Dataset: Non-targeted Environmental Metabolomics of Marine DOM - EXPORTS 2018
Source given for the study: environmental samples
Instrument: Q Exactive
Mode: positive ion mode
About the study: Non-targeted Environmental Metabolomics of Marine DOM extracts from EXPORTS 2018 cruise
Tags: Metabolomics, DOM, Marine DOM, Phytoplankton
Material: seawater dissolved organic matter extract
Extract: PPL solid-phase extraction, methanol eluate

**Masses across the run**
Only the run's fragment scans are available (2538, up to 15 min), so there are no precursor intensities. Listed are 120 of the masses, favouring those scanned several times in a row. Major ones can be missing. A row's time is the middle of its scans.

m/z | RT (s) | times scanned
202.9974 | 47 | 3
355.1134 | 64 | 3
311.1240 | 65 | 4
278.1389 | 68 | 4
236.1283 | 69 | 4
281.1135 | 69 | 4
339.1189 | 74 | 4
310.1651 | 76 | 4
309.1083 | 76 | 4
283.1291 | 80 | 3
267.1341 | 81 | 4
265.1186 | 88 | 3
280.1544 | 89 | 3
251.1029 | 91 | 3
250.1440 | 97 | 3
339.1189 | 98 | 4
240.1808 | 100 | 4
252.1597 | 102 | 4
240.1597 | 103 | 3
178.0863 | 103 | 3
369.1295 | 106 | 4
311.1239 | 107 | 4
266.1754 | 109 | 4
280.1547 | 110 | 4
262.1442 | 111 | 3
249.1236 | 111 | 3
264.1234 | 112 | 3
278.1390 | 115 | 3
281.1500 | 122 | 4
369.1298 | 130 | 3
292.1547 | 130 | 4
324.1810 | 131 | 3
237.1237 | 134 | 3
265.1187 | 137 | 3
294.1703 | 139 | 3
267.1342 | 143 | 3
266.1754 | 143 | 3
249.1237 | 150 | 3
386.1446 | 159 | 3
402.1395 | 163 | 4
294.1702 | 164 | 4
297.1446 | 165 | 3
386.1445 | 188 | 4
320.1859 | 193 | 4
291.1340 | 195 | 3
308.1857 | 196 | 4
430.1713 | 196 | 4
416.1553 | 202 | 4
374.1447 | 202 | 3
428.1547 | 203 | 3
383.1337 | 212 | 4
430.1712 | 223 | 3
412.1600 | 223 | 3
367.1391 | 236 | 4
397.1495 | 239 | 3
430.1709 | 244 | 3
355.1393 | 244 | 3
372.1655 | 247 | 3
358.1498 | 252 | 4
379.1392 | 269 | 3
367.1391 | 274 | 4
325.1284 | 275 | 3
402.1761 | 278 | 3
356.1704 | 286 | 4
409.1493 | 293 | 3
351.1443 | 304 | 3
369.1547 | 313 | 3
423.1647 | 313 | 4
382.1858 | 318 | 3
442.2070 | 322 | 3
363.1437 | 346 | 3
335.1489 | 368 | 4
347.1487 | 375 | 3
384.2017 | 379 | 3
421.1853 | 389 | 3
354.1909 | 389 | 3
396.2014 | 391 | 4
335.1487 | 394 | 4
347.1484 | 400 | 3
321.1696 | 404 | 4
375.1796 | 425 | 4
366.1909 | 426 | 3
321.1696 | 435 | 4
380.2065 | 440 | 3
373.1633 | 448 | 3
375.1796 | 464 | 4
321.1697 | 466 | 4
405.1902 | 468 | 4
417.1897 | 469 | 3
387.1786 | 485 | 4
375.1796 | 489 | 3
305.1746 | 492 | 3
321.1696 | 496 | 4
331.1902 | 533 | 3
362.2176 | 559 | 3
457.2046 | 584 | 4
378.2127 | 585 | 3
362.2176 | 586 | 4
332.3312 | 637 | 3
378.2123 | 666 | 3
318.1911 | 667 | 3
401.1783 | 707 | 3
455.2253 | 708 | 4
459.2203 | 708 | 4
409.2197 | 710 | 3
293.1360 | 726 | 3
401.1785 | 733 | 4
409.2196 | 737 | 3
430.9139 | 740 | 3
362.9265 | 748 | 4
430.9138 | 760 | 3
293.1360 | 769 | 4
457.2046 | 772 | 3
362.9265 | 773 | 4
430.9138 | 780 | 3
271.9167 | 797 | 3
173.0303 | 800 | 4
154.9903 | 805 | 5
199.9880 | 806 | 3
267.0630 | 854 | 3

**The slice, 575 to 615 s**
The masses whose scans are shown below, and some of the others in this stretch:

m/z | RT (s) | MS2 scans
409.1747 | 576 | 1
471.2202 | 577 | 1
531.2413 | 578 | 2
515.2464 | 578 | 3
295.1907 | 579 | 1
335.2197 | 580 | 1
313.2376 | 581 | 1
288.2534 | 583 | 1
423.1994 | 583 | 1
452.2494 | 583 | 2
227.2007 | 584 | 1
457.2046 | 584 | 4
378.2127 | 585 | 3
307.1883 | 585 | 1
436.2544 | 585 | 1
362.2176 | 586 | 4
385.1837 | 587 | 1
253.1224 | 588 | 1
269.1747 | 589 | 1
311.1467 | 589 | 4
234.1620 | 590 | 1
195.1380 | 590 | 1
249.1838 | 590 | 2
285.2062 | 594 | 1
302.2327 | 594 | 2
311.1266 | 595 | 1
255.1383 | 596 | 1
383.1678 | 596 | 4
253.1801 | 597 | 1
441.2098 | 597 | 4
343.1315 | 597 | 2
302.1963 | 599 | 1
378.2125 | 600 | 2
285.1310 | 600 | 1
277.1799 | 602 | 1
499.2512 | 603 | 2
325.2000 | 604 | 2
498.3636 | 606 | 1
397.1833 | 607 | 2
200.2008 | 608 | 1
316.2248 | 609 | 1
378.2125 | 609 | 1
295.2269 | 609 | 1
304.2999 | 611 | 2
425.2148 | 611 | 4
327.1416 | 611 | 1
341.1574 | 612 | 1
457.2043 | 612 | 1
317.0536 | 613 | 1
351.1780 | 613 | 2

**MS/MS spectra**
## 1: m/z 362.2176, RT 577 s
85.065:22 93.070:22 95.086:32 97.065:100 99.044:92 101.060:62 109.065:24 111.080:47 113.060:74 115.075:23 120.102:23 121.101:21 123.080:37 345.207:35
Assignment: Fragment formulas: 113.060 C6H9O2+, 101.060 C5H9O2+, 99.044 C5H7O2+, 97.065 C6H9O+. Ion formula C17H32NO7+; adduct and structure open.

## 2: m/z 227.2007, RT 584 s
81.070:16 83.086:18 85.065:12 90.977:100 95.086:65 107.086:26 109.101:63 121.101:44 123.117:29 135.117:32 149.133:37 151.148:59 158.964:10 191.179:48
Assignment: Fragments: 191.179 C14H23+, 151.148 C11H19+, 109.101 C8H13+, 95.086 C7H11+. Likely formula C14H26O2 ([M+H]+, ion C14H27O2+).

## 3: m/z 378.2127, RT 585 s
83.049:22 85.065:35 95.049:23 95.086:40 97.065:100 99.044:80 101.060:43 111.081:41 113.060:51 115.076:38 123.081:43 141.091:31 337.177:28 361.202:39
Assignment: Peaks explained: 113.060 C6H9O2+, 99.044 C5H7O2+, 97.065 C6H9O+. Ion formula C17H32NO8+; adduct and structure open.
Ranked candidates for C17H28O8 [M+NH4]+: C(OCC(COCC1CO1)(COCC1CO1)COCC1CO1)C1CO1: 25%; other: 75%

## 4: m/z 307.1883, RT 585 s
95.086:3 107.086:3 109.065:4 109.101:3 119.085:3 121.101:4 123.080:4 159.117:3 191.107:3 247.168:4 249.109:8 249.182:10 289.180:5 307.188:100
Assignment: Assigned product ions: 249.182 C14H26NaO2+, 249.109 C12H18NaO4+, 121.101 C9H13+, 109.065 C7H9O+. Likely formula C16H28O4 ([M+Na]+, ion C16H28NaO4+).

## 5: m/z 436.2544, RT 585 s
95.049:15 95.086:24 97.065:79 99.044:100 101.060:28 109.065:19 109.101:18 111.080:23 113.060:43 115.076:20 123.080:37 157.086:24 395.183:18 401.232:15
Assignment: Fragment formulas: 99.044 C5H7O2+, 97.065 C6H9O+. Likely formula C20H34O9 ([M+NH4]+, ion C20H38NO9+).

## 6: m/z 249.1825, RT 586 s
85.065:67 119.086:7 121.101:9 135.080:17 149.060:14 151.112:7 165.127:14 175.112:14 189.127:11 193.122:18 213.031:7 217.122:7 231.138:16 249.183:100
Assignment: Best ion formula, uncertain: C14H26NaO2+. A better scan would help confirm this.

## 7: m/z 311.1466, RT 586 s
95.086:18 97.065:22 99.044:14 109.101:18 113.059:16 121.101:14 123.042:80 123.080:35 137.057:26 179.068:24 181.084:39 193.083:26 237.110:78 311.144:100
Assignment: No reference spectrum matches. Tentative formulas, best first: C14H24NaO6+, score 0.18. Fragments with one fitting formula: 113.059 C6H9O2+, 109.101 C8H13+, 99.044 C5H7O2+, 97.065 C6H9O+, 95.086 C7H11+.

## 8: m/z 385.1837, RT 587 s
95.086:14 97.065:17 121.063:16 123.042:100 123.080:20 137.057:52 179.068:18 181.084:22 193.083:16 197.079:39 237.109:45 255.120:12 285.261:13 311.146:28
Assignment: Fragments: 311.146 C14H24NaO6+, 237.109 C11H18NaO4+, 197.079 C8H14NaO4+, 181.084 C8H14NaO3+, 137.057 C6H10NaO2+, 123.042 C5H8NaO2+. Best ion formula, uncertain: C17H30NaO8+.

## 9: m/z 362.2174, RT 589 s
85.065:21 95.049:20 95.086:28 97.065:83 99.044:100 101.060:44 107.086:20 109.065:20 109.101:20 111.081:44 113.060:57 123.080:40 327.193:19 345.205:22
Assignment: Assigned ions: 99.044 C5H7O2+, 97.065 C6H9O+. Likely formula C17H28O7 ([M+NH4]+, ion C17H32NO7+).

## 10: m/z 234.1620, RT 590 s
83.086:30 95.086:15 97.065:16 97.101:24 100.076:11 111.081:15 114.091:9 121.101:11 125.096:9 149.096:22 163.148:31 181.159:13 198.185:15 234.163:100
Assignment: Fragment formulas: 97.101 C7H13+, 97.065 C6H9O+, 83.086 C6H11+. Best ion formula, uncertain: C12H25ClNO+.

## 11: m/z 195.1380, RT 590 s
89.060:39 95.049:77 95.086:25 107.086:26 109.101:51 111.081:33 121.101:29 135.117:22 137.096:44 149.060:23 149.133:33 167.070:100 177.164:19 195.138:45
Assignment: Likely formula C12H18O2 ([M+H]+, ion C12H19O2+).

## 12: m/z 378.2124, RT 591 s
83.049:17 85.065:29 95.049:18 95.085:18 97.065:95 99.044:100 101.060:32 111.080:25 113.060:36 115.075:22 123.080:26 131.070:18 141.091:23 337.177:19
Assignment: Peaks explained: 113.060 C6H9O2+, 101.060 C5H9O2+, 99.044 C5H7O2+, 97.065 C6H9O+. Ion formula C17H32NO8+; adduct and structure open.
Ranked candidates for C17H28O8 [M+NH4]+: C(OCC(COCC1CO1)(COCC1CO1)COCC1CO1)C1CO1: 25%; other: 75%

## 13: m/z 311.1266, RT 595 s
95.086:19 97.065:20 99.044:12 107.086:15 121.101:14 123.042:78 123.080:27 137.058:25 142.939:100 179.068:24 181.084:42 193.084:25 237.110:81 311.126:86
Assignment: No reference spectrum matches. No formula scored well. Fragments with one fitting formula: 121.101 C9H13+, 107.086 C8H11+, 99.044 C5H7O2+, 97.065 C6H9O+, 95.086 C7H11+.

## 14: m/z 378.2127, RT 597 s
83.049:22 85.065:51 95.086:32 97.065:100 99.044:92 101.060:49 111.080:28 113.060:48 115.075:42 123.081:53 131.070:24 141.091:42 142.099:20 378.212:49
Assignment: Assigned ions: 99.044 C5H7O2+, 97.065 C6H9O+, 85.065 C5H9O+. Ion formula C17H32NO8+; adduct and structure open.
Ranked candidates for C17H28O8 [M+NH4]+: C(OCC(COCC1CO1)(COCC1CO1)COCC1CO1)C1CO1: 25%; other: 75%

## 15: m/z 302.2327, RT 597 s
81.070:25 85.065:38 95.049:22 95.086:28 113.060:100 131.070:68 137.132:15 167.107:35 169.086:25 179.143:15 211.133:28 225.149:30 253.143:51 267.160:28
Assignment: Likely formula C16H28O4 ([M+NH4]+, ion C16H32NO4+).

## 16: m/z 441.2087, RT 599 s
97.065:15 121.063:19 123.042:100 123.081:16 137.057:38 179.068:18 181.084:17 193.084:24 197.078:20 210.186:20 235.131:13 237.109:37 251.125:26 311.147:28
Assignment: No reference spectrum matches. Tentative formulas, best first: C20H34NaO9+, score 0.18. Fragments with one fitting formula: 97.065 C6H9O+.

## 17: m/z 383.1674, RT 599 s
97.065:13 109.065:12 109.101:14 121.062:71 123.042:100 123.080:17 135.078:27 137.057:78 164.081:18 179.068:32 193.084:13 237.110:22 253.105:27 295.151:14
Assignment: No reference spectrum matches. Tentative formulas, best first: C17H28NaO8+, score 0.30. Neutral losses: C6H10O4 to 237.110. Fragments with one fitting formula: 109.101 C8H13+, 109.065 C7H9O+, 97.065 C6H9O+.

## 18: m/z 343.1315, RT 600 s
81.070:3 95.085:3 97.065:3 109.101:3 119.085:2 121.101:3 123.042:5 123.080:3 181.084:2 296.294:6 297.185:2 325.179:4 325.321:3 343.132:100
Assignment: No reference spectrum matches. No formula scored well. Fragments with one fitting formula: 121.101 C9H13+, 109.101 C8H13+, 97.065 C6H9O+, 95.085 C7H11+, 81.070 C6H9+.

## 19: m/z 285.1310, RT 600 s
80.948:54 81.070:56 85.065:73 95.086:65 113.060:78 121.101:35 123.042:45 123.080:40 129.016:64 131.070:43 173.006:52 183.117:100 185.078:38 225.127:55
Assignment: Best ion formula, uncertain: C12H22NaO6+. The call may need more than this one scan.

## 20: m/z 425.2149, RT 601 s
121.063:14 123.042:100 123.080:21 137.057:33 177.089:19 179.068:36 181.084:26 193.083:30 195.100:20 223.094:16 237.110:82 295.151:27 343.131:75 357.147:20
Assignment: Assigned ions: 237.110 C11H18NaO4+, 123.042 C5H8NaO2+. Likely formula C20H34O8 ([M+Na]+, ion C20H34NaO8+).

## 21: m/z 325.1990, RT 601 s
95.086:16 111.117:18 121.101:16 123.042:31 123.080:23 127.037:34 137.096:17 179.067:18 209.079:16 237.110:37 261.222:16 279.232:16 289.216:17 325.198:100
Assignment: Likely formula C16H30O5 ([M+Na]+, ion C16H30NaO5+). A better scan would help confirm this.

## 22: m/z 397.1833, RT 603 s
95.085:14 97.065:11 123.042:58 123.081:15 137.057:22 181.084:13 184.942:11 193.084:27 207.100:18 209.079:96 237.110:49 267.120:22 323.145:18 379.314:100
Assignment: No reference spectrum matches. No formula scored well. Fragments with one fitting formula: 97.065 C6H9O+, 95.085 C7H11+.

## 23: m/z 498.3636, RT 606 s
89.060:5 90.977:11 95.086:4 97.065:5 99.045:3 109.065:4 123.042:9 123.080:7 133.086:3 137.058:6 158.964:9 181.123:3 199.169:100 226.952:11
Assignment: Peaks explained: 199.169 C12H23O2+, 97.065 C6H9O+, 89.060 C4H9O2+. Tentatively CCCCCCCCCC(=O)OCCOCCOCCOCCOCCOCCOCCO (C24H48O9, [M+NH4]+). Likely class: Fatty Acyls.
Ranked candidates for C24H48O9 [M+NH4]+: CCCCCCCCCC(=O)OCCOCCOCCOCCOCCOCCOCCO: 56%; other: 44%

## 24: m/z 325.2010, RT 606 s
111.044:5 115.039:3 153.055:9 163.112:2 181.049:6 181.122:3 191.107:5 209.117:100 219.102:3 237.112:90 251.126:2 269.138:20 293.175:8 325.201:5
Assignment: Fragment formulas: 237.112 C13H17O4+, 209.117 C12H17O3+. Best ion formula, uncertain: C18H29O5+.

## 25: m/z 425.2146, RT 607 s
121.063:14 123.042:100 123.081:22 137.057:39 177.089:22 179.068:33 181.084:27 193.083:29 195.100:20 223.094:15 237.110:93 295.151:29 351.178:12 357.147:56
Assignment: Fragment formulas: 237.110 C11H18NaO4+, 123.042 C5H8NaO2+. Likely formula C20H34O8 ([M+Na]+, ion C20H34NaO8+).

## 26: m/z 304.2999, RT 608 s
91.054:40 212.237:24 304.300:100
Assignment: Assigned product ions: 212.237 C14H30N+, 91.054 C7H7+. [M]+ of C21H38N: Benzododecinium, CCCCCCCCCCCC[N+](C)(C)Cc1ccccc1, or an isomer much like it. Likely class: Benzene and substituted derivatives.

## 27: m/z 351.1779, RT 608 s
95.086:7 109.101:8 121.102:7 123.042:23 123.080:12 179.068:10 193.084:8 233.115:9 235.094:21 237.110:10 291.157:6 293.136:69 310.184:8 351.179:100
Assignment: Likely formula C17H28O6 ([M+Na]+, ion C17H28NaO6+). A better scan would help confirm this.

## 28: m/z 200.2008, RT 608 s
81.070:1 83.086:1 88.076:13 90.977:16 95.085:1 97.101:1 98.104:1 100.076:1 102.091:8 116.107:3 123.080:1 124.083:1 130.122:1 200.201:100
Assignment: Assigned product ions: 116.107 C6H14NO+, 102.091 C5H12NO+, 88.076 C4H10NO+. Ion formula C12H26NO+; adduct and structure open.

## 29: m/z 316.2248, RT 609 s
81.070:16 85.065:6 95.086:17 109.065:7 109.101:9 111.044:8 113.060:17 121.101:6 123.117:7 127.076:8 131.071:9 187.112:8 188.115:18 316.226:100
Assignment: Ion formula C18H31NNaO2+; adduct and structure open. Another ion of the same compound would help confirm this.

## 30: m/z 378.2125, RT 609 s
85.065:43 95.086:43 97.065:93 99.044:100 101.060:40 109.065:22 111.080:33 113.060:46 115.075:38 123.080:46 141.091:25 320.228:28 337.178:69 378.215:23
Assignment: Peaks explained: 113.060 C6H9O2+, 101.060 C5H9O2+, 99.044 C5H7O2+, 97.065 C6H9O+, 95.086 C7H11+, 85.065 C5H9O+. Ion formula C17H32NO8+; adduct and structure open.
Ranked candidates for C17H28O8 [M+NH4]+: C(OCC(COCC1CO1)(COCC1CO1)COCC1CO1)C1CO1: 25%; other: 75%

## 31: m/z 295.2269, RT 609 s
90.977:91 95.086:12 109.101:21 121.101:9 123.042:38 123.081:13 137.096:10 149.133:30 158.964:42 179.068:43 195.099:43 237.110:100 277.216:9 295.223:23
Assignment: Peaks explained: 277.216 C18H29O2+, 149.133 C11H17+, 137.096 C9H13O+, 121.101 C9H13+, 109.101 C8H13+, 95.086 C7H11+. Best ion formula, uncertain: C18H31O3+. Some main peaks are unassigned, so the spectrum may be mixed.

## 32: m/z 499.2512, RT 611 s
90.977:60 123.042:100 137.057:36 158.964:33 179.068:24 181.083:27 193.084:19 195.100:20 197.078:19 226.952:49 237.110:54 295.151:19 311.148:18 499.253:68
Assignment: Peaks explained: 237.110 C11H18NaO4+, 195.100 C9H16NaO3+, 181.083 C8H14NaO3+, 179.068 C8H12NaO3+, 137.057 C6H10NaO2+, 123.042 C5H8NaO2+. Best ion formula, uncertain: C23H40NaO10+.

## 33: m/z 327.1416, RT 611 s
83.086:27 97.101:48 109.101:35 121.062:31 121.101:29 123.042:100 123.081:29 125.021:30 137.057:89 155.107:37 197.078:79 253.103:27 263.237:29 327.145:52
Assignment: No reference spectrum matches. Tentative formulas, best first: C14H24NaO7+, score 0.14. Fragments with one fitting formula: 155.107 C9H15O2+, 121.101 C9H13+, 109.101 C8H13+, 97.101 C7H13+, 83.086 C6H11+.

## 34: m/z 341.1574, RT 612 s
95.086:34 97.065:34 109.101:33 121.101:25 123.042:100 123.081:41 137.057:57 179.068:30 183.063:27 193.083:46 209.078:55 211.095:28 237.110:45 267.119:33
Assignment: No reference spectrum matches. Tentative formulas, best first: C15H26NaO7+, score 0.36. Fragments with one fitting formula: 121.101 C9H13+, 109.101 C8H13+, 97.065 C6H9O+, 95.086 C7H11+.

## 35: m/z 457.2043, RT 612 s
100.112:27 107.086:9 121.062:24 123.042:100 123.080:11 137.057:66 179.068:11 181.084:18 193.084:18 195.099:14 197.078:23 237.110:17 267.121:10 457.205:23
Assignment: Peaks explained: 197.078 C8H14NaO4+, 193.084 C9H14NaO3+, 181.084 C8H14NaO3+, 137.057 C6H10NaO2+, 123.042 C5H8NaO2+, 121.062 C6H10NaO+. Likely formula C20H34O10 ([M+Na]+, ion C20H34NaO10+).

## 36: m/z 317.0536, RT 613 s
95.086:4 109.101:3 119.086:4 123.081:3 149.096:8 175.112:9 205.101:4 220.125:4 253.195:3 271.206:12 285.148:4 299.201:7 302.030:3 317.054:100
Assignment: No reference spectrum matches. No formula scored well. Fragments with one fitting formula: 109.101 C8H13+, 95.086 C7H11+.

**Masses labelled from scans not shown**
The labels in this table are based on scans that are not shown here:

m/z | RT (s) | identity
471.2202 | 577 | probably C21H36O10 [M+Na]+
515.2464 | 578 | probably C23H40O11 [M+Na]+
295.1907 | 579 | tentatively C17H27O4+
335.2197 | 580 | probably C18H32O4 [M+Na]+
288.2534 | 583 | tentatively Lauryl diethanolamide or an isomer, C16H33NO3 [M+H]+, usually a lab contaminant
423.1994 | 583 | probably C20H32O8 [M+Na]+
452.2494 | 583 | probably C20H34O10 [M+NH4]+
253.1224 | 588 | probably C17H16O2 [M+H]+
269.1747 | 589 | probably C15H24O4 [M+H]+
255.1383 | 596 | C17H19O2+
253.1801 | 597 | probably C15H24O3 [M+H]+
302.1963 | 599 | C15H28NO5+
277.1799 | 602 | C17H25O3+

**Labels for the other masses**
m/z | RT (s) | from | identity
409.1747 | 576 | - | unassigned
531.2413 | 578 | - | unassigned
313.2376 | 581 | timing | probably [M+H]+ of the molecule that gives 335.2197 (C18H32O4)
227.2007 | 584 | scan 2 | probably C14H26O2 [M+H]+
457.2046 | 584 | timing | probably [M+Na]+ of the molecule that gives 452.2494 (C20H34O10)
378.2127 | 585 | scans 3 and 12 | C17H32NO8+
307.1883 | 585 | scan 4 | probably C16H28O4 [M+Na]+
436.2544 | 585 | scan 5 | probably C20H34O9 [M+NH4]+
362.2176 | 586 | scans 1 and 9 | probably C17H28O7 [M+NH4]+
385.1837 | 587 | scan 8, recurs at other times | tentatively C17H30NaO8+ (perhaps background, or a peak's tail)
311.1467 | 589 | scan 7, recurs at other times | unassigned (perhaps background, or a peak's tail)
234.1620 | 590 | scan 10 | tentatively C12H25ClNO+
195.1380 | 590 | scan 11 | probably C12H18O2 [M+H]+
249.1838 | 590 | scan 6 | tentatively C14H26NaO2+
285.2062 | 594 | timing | probably [M+H]+ of the molecule that gives 302.2327 (C16H28O4)
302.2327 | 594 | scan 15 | probably C16H28O4 [M+NH4]+
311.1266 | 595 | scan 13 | unassigned
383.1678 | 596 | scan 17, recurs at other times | unassigned (perhaps background, or a peak's tail)
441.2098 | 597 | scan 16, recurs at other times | unassigned (perhaps background, or a peak's tail)
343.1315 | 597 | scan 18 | unassigned
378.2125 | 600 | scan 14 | C17H32NO8+
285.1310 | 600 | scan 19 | tentatively C12H22NaO6+
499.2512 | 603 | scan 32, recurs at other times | tentatively C23H40NaO10+ (perhaps background, or a peak's tail)
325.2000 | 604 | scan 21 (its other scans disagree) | probably C16H30O5 [M+Na]+
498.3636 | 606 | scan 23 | tentatively CCCCCCCCCC(=O)OCCOCCOCCOCCOCCOCCOCCO, C24H48O9 [M+NH4]+, usually a lab contaminant
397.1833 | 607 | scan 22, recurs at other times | unassigned (perhaps background, or a peak's tail)
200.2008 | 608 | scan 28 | C12H26NO+
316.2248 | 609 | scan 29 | probably C18H31NNaO2+
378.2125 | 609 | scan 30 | C17H32NO8+
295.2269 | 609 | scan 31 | tentatively C18H31O3+ (the spectrum may be mixed)
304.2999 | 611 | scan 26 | Benzododecinium or an isomer, C21H38N [M]+, usually a lab contaminant
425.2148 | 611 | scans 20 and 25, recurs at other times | probably C20H34O8 [M+Na]+ (perhaps background, or a peak's tail)
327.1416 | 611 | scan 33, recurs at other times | unassigned (perhaps background, or a peak's tail)
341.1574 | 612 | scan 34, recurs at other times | unassigned (perhaps background, or a peak's tail)
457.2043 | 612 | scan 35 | probably C20H34O10 [M+Na]+
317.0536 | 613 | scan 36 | unassigned
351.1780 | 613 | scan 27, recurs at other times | probably C17H28O6 [M+Na]+ (perhaps background, or a peak's tail)

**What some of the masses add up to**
- At 580 s, 2 masses probably come from one molecule, C18H32O4: 335.2197 [M+Na]+ and 313.2376 [M+H]+.
- At 583 s, 2 masses probably come from one molecule, C20H34O10: 452.2494 [M+NH4]+ and 457.2046 [M+Na]+.
- At 594 s, 2 masses probably come from one molecule, C16H28O4: 302.2327 [M+NH4]+ and 285.2062 [M+H]+.